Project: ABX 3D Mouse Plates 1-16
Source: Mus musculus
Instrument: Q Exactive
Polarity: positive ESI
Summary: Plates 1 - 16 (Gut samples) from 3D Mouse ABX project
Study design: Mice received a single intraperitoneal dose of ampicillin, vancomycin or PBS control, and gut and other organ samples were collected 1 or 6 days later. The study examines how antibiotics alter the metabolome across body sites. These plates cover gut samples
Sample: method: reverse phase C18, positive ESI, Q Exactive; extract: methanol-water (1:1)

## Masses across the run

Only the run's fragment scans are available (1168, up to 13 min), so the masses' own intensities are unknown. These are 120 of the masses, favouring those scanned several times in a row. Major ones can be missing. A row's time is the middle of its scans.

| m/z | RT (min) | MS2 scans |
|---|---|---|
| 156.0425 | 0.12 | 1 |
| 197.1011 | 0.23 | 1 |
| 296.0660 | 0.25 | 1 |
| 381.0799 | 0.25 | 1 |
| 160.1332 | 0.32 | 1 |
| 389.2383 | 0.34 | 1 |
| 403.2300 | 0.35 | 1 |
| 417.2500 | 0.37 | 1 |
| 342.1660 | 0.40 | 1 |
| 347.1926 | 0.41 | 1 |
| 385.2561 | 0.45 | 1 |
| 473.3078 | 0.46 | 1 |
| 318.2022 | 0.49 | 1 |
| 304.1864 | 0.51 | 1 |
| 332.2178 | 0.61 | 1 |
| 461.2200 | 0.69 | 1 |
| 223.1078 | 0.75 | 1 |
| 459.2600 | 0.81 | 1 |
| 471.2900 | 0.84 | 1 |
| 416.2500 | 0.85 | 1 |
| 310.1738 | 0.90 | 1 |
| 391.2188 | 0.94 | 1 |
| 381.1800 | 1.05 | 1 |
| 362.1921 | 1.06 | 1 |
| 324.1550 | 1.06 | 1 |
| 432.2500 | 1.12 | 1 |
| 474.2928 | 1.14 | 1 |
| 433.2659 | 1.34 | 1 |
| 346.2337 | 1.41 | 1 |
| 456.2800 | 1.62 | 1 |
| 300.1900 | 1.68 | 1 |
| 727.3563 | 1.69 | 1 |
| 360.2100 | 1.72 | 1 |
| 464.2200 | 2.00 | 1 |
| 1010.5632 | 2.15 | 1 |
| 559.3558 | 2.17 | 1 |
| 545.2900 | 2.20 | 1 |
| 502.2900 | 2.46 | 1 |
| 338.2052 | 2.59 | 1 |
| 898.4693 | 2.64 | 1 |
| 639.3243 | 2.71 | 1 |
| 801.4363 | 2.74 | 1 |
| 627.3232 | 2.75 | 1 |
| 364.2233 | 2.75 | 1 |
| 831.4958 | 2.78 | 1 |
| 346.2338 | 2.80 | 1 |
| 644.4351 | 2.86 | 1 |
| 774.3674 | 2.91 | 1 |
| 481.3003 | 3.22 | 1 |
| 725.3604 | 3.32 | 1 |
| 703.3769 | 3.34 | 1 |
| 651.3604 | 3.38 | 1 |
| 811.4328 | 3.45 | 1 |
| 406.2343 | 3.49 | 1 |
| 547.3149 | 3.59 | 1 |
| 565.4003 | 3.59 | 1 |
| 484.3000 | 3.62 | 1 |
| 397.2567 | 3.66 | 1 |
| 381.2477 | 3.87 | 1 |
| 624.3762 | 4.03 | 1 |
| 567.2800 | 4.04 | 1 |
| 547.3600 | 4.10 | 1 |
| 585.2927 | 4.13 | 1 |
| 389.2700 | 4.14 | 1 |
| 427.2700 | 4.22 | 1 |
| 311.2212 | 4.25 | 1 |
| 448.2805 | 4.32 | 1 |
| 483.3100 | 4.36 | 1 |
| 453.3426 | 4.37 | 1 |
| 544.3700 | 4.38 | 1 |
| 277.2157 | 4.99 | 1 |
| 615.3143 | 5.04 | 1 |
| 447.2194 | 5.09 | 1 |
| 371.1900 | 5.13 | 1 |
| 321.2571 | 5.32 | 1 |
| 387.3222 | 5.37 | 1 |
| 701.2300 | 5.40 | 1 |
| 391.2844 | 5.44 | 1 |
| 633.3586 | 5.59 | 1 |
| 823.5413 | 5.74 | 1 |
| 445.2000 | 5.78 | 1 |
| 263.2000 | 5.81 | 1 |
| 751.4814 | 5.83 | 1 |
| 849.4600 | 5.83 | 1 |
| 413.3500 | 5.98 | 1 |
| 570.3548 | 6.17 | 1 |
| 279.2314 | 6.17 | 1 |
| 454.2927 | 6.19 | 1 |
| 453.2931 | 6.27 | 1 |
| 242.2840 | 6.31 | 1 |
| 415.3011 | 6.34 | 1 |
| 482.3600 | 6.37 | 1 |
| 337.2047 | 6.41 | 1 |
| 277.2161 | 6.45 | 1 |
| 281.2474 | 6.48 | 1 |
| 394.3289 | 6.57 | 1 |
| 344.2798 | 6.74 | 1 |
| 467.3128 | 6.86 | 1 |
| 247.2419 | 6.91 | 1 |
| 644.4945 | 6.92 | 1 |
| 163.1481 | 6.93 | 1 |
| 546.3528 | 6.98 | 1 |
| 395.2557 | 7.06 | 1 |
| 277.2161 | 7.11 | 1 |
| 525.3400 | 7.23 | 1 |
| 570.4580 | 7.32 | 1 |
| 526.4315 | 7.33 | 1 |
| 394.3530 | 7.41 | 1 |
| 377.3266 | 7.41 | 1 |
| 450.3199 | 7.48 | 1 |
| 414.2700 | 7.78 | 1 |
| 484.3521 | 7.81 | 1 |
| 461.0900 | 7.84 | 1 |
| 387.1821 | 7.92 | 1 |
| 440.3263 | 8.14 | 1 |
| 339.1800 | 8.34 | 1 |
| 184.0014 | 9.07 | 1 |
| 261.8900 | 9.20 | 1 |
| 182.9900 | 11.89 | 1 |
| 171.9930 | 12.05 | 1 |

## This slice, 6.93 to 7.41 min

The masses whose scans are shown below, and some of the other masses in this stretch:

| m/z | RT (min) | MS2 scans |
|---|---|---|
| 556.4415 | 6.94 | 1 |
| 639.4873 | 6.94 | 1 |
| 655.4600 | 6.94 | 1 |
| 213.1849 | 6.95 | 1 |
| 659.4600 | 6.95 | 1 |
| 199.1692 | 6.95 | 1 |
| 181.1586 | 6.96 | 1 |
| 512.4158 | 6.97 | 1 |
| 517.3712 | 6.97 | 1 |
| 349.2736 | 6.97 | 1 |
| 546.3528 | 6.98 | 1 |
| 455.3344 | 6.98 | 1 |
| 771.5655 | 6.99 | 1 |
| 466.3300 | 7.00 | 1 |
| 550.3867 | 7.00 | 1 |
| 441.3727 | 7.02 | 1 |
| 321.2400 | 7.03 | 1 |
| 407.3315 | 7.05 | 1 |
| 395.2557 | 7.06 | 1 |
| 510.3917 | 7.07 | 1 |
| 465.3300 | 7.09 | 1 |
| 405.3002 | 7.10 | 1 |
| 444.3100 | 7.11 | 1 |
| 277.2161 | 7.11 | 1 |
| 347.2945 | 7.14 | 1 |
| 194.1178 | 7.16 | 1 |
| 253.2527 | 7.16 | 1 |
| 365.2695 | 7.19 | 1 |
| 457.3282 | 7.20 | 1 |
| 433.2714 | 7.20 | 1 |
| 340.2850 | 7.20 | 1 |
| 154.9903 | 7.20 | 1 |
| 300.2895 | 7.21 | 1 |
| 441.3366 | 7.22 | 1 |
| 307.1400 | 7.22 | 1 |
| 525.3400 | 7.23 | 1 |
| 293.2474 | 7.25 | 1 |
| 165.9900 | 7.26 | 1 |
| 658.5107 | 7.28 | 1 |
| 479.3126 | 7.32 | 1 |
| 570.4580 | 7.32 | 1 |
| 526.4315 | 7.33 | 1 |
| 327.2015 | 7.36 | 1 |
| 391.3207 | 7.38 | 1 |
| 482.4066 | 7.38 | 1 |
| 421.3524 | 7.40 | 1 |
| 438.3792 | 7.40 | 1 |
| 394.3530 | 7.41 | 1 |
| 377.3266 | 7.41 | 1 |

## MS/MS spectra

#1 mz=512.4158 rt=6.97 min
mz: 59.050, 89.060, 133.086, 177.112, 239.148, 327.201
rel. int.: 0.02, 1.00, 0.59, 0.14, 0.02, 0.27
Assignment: Likely formula C26H54O8 ([M+NH4]+, ion C26H58NO8+). Likely class: Organooxygen compounds.
Peaks:
  89.060 C4H9O2+
  133.086 C6H13O3+
  177.112 C8H17O4+
  327.201 C14H31O8+ loss of C12H27N

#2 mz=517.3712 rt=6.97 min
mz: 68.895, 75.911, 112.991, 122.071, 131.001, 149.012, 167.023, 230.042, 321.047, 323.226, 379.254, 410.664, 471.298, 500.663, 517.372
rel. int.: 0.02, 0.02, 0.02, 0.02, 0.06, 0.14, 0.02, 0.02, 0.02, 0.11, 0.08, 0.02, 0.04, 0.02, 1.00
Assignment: Appears at about the same time as scan 1, and together they fit one molecule, C26H54O8, as [M+NH4]+ there and [M+Na]+ here. So this ion is probably C26H54NaO8+.

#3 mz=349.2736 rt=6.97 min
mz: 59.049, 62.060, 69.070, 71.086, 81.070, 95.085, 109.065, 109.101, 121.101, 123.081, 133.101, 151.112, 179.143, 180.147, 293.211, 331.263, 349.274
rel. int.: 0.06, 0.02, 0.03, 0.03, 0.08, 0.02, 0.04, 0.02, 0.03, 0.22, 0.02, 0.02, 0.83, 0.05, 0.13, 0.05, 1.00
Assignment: Ion formula C22H37O3+; adduct and structure open.
Peaks:
  59.049 C3H7O+
  81.070 C6H9+
  109.065 C7H9O+
  123.081 C8H11O+
  179.143 C12H19O+ loss of C10H18O2
  293.211 C18H29O3+ loss of C4H8
  331.263 C22H35O2+ loss of H2O
  349.274 C22H37O3+ precursor

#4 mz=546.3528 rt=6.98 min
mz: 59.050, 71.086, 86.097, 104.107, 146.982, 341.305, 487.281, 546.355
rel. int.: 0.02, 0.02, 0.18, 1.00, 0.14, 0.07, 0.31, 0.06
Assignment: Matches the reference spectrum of LPC 18:0: C26H54NO7P, ion [M+Na]+. Compound class: lysophosphatidylcholine.
Peaks:
  86.097 C5H12N+
  104.107 C5H14NO+
  146.982 C2H5NaO4P+
  341.305 C21H41O3+
  487.281 C23H45NaO7P+ loss of C3H9N
  546.355 C26H54NNaO7P+ precursor

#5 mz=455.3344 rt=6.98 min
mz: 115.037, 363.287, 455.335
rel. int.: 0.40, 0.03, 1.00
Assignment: Likely formula C24H48O6 ([M+Na]+, ion C24H48NaO6+).
Peaks:
  115.037 C3H8NaO3+
  363.287 C21H40NaO3+ loss of C3H8O3
  455.335 C24H48NaO6+ precursor

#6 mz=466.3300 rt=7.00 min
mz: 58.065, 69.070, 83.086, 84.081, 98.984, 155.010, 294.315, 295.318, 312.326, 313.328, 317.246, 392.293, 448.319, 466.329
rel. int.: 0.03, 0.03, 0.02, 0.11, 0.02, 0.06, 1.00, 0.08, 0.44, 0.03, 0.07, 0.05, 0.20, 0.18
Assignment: Likely formula C23H48NO6P ([M+H]+, ion C23H49NO6P+). Likely class: Glycerophospholipids.
Peaks:
  84.081 C5H10N+
  155.010 C3H8O5P+
  294.315 C20H40N+ loss of C3H9O6P
  312.326 C20H42NO+ loss of C3H7O5P
  392.293 C20H43NO4P+ loss of C3H6O2
  448.319 C23H47NO5P+ loss of H2O
  466.329 C23H49NO6P+ precursor

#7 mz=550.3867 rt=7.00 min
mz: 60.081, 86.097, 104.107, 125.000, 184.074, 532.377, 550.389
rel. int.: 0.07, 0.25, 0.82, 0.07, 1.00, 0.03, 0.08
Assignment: [M+H]+ of LPC 20:1, C28H56NO7P (rule-based lipid annotation).
Peaks:
  60.081 C3H10N+
  86.097 C5H12N+
  104.107 C5H14NO+
  125.000 C2H6O4P+
  184.074 C5H15NO4P+
  550.389 C28H57NO7P+ precursor

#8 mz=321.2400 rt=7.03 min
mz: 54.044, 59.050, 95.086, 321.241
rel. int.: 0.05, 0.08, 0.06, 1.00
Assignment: Best ion formula, uncertain: C18H34NaO3+.
Peaks:
  59.050 C3H7O+
  95.086 C7H11+
  321.241 C18H34NaO3+ precursor
Structure candidates for C18H34O3 [M+Na]+, most likely first:
  FA 18:1+1O, CCCCCCCCC1OC1CCCCCCCC(=O)O (0.38)
  something else (0.62)

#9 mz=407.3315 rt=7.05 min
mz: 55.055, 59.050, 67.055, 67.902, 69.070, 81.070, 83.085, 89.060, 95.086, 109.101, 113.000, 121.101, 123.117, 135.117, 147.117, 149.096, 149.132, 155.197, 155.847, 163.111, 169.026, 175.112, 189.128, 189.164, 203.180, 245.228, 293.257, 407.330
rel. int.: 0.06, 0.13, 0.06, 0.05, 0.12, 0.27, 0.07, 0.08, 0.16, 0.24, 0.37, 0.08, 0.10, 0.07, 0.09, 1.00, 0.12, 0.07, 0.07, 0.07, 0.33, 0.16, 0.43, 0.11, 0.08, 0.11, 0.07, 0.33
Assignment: Small ions: 149.132 C11H17+, 149.096 C10H13O+, 147.117 C11H15+, 135.117 C10H15+, 123.117 C9H15+, 109.101 C8H13+, 95.086 C7H11+, 89.060 C4H9O2+, 83.085 C6H11+, 81.070 C6H9+, 69.070 C5H9+, 67.055 C5H7+, 59.050 C3H7O+, 55.055 C4H7+. No confident formula. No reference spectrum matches.

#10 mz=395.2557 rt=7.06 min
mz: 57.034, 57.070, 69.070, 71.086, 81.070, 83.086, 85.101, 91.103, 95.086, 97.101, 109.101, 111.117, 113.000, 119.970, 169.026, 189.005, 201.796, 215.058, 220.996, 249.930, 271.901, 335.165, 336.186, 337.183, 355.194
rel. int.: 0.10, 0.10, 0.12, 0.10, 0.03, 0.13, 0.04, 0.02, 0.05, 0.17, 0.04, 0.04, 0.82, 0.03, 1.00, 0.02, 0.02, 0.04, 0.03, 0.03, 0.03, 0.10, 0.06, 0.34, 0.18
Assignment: Small ions: 97.101 C7H13+, 95.086 C7H11+, 83.086 C6H11+, 71.086 C5H11+, 69.070 C5H9+, 57.070 C4H9+, 57.034 C3H5O+. No confident formula. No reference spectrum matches.

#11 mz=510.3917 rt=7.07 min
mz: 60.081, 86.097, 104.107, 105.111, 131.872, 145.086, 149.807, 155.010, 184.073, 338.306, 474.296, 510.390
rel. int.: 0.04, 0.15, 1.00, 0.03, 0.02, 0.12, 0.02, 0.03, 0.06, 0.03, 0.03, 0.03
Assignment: Likely formula C26H56NO6P ([M+H]+, ion C26H57NO6P+). Likely class: Glycerophospholipids.
Peaks:
  86.097 C5H12N+
  104.107 C5H14NO+
  145.086 C7H13O3+
  184.073 C5H15NO4P+
  510.390 C26H57NO6P+ precursor

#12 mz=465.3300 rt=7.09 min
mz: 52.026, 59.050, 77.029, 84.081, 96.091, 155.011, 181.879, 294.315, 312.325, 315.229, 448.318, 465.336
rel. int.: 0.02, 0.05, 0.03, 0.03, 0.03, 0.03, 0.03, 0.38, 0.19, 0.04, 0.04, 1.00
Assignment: Small ions: 84.081 C5H10N+, 59.050 C3H7O+. No confident formula. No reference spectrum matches.

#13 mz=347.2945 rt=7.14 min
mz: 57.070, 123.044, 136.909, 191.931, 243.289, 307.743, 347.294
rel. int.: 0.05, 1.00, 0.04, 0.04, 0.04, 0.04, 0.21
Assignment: Best ion formula, uncertain: C23H39O2+.
Peaks:
  57.070 C4H9+
  123.044 C7H7O2+
  347.294 C23H39O2+ precursor
Structure candidates for C23H38O2 [M+H]+, most likely first:
  hexadecyl benzoate, CCCCCCCCCCCCCCCCOC(=O)c1ccccc1 (0.16)
  hexadecan-2-yl benzoate, CCCCCCCCCCCCCCC(C)OC(=O)c1ccccc1 (0.04)
  something else (0.80)

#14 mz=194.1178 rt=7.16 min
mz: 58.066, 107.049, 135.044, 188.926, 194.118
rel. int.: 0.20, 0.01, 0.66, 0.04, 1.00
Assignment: [M]+ of C11H16NO2; best candidate, uncertain: (4-carboxyphenyl)methyl-trimethylazanium, C[N+](C)(C)Cc1ccc(C(=O)O)cc1.
Peaks:
  58.066 C3H8N+ loss of C8H8O2
  135.044 C8H7O2+ loss of C3H9N
  194.118 C11H16NO2+ precursor
Structure candidates for C11H16NO2 [M]+, most likely first:
  (4-carboxyphenyl)methyl-trimethylazanium, C[N+](C)(C)Cc1ccc(C(=O)O)cc1 (0.58)
  (3-carboxyphenyl)methyl-trimethylazanium, C[N+](C)(C)Cc1cccc(C(=O)O)c1 (0.06)
  something else (0.36)

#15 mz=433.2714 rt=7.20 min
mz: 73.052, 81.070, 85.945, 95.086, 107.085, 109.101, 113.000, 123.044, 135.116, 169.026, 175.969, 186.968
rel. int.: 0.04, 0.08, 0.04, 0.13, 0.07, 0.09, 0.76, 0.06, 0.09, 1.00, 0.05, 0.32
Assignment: Small ions: 135.116 C10H15+, 123.044 C7H7O2+, 109.101 C8H13+, 107.085 C8H11+, 95.086 C7H11+, 81.070 C6H9+. No confident formula. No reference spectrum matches.

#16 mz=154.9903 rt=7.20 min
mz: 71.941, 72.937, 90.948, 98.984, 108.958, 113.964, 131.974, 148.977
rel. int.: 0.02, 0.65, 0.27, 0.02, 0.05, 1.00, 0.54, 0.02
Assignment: Reads as inorganic or metal-containing ion.

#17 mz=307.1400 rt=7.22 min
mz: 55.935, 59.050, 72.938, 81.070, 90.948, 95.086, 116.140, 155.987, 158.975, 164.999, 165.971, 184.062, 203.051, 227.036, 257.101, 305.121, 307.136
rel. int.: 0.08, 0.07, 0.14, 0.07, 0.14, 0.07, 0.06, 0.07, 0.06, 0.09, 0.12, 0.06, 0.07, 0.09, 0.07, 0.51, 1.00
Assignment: Small ions: 95.086 C7H11+, 81.070 C6H9+, 59.050 C3H7O+. No confident formula. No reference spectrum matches.

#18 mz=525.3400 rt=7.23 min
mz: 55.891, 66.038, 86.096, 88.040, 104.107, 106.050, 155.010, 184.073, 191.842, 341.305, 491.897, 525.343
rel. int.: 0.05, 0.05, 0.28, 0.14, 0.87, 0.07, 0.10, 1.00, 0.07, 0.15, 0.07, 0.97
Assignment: Small ions: 106.050 C3H8NO3+, 104.107 C5H14NO+, 88.040 C3H6NO2+, 86.096 C5H12N+. Possible markers: 104.107 (choline). No confident formula. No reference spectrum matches.

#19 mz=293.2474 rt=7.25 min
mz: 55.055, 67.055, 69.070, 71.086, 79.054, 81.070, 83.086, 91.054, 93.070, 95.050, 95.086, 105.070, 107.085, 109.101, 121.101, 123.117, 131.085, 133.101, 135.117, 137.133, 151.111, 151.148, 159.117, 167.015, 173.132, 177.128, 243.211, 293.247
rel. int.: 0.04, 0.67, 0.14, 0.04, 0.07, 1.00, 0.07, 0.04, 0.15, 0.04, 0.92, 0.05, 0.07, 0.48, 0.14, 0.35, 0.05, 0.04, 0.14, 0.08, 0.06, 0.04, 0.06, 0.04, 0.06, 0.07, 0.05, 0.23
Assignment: Tentatively the lipid FA 18:3 methyl ester (C19H32O2, [M+H]+).
Peaks:
  55.055 C4H7+
  67.055 C5H7+
  69.070 C5H9+
  71.086 C5H11+
  79.054 C6H7+
  81.070 C6H9+
  83.086 C6H11+
  93.070 C7H9+
  95.050 C6H7O+ loss of C13H26O
  95.086 C7H11+ loss of C12H22O2
  105.070 C8H9+ loss of C11H24O2
  107.085 C8H11+ loss of C11H22O2
  109.101 C8H13+ loss of C11H20O2
  121.101 C9H13+ loss of C10H20O2
  123.117 C9H15+ loss of C10H18O2
  131.085 C10H11+
  133.101 C10H13+ loss of C9H20O2
  135.117 C10H15+ loss of C9H18O2
  137.133 C10H17+ loss of C9H16O2
  151.111 C10H15O+ loss of C9H18O
  159.117 C12H15+
  177.128 C12H17O+ loss of C7H16O
  243.211 C18H27+
  293.247 C19H33O2+ precursor

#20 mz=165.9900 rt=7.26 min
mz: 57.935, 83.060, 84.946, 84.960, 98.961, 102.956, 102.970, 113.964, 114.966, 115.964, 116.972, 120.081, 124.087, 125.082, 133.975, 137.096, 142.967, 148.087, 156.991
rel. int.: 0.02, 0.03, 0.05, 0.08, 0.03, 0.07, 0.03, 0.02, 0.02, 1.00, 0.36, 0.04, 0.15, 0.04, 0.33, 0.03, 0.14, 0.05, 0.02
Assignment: Reads as inorganic or metal-containing ion.

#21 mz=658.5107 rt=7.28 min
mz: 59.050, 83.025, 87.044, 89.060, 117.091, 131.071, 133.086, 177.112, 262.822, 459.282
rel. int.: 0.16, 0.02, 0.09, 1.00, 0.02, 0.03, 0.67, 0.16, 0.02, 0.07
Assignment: Likely formula C33H68O11 ([M+NH4]+, ion C33H72NO11+). Likely class: Organooxygen compounds.
Peaks:
  59.050 C3H7O+
  87.044 C4H7O2+
  89.060 C4H9O2+
  133.086 C6H13O3+
  177.112 C8H17O4+
  459.282 C20H43O11+ loss of C13H29N
Structure candidates for C33H68O11 [M+NH4]+, most likely first:
  C13-Alcohol-10-ethoxylate, CCCCCCCCCCCCCOCCOCCOCCOCCOCCOCCOCCOCCOCCOCCO (0.23)
  CCCCCCCCCCCC(C)OCCOCCOCCOCCOCCOCCOCCOCCOCCOCCO (0.20)
  CC(C)CCCCCCCCCCOCCOCCOCCOCCOCCOCCOCCOCCOCCOCCO (0.05)
  something else (0.52)

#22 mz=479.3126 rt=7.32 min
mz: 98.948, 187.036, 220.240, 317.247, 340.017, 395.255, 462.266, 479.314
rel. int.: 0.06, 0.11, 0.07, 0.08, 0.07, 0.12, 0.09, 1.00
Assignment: Best ion formula, uncertain: C29H44NaO4+. This scan alone may not settle the call.
Peaks:
  187.036 C9H8NaO3+
  395.255 C24H36NaO3+ loss of C5H8O
  479.314 C29H44NaO4+ precursor

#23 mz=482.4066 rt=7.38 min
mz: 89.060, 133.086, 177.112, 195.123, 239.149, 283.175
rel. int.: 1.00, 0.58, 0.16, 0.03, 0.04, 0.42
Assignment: Likely formula C25H52O7 ([M+NH4]+, ion C25H56NO7+). Likely class: Organooxygen compounds.
Peaks:
  239.149 C10H23O6+
  283.175 C12H27O7+ loss of C13H29N
Structure candidates for C25H52O7 [M+NH4]+, most likely first:
  CCCCCCCCCCCCCOCCOCCOCCOCCOCCOCCO (0.27)
  CCCCCCCCCCCC(C)OCCOCCOCCOCCOCCOCCO (in silico) (0.08)
  something else (0.65)

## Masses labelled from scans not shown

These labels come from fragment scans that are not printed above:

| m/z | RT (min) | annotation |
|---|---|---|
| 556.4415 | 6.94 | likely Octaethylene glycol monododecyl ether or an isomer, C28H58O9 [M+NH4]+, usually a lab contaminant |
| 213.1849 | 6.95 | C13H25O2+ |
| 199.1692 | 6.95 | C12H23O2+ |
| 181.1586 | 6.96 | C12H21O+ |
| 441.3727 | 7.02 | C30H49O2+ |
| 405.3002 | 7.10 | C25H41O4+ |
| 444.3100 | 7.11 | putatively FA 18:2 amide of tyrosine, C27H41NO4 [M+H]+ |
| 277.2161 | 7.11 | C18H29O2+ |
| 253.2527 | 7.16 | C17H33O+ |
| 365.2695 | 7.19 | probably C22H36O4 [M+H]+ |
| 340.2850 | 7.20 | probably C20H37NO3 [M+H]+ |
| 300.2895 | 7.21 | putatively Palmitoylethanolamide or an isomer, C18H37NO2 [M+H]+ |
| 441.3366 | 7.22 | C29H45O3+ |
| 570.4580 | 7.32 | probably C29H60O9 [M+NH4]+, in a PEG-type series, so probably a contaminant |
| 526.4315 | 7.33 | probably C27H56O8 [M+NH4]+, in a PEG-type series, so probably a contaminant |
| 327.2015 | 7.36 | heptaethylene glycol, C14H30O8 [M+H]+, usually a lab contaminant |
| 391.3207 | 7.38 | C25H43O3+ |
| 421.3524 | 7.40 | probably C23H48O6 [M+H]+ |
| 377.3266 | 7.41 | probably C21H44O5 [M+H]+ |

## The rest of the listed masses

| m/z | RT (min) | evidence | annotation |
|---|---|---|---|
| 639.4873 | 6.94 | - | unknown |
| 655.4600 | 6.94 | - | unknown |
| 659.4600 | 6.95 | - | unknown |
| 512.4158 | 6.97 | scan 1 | probably C26H54O8 [M+NH4]+ |
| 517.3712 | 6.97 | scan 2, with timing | probably [M+Na]+ of the molecule that gives 512.4158 (C26H54O8) |
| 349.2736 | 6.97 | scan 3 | C22H37O3+ |
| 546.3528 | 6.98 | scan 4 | putatively LPC 18:0, C26H54NO7P [M+Na]+ |
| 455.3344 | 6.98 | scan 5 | probably C24H48O6 [M+Na]+ |
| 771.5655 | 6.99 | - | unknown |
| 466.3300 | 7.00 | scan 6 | probably C23H48NO6P [M+H]+ |
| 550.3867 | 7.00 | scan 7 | LPC 20:1, C28H56NO7P [M+H]+ |
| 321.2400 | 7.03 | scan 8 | tentatively C18H34NaO3+ |
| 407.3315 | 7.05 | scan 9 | unknown |
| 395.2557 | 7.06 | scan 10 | unknown |
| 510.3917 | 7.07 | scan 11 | probably C26H56NO6P [M+H]+ |
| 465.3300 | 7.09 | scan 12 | unknown |
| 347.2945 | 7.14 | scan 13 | tentatively C23H39O2+ |
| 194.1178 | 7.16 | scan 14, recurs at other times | tentatively (4-carboxyphenyl)methyl-trimethylazanium, C11H16NO2 [M]+, usually a lab contaminant (perhaps background, or a peak's tail) |
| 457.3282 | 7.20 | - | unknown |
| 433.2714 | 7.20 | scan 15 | unknown |
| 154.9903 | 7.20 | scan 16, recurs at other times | probably an inorganic or metal-containing ion (perhaps background, or a peak's tail) |
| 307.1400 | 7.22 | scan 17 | unknown |
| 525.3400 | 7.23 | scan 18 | unknown |
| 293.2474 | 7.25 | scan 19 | tentatively FA 18:3 methyl ester, C19H32O2 [M+H]+ |
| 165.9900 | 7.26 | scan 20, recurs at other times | probably an inorganic or metal-containing ion (perhaps background, or a peak's tail) |
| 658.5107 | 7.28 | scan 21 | probably C33H68O11 [M+NH4]+ |
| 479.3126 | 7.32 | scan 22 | tentatively C29H44NaO4+ |
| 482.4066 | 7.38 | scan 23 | probably C25H52O7 [M+NH4]+, in a PEG-type series, so probably a contaminant |
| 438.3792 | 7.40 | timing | probably [M+NH4]+ of the molecule that gives 421.3524 (C23H48O6) |
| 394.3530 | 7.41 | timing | probably [M+NH4]+ of the molecule that gives 377.3266 (C21H44O5) |

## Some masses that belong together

- At 6.97 min, 2 masses probably come from one molecule, C26H54O8: 512.4158 [M+NH4]+ and 517.3712 [M+Na]+.
- At 7.40 min, 2 masses probably come from one molecule, C23H48O6: 421.3524 [M+H]+ and 438.3792 [M+NH4]+.
- At 7.41 min, 2 masses probably come from one molecule, C21H44O5: 377.3266 [M+H]+ and 394.3530 [M+NH4]+.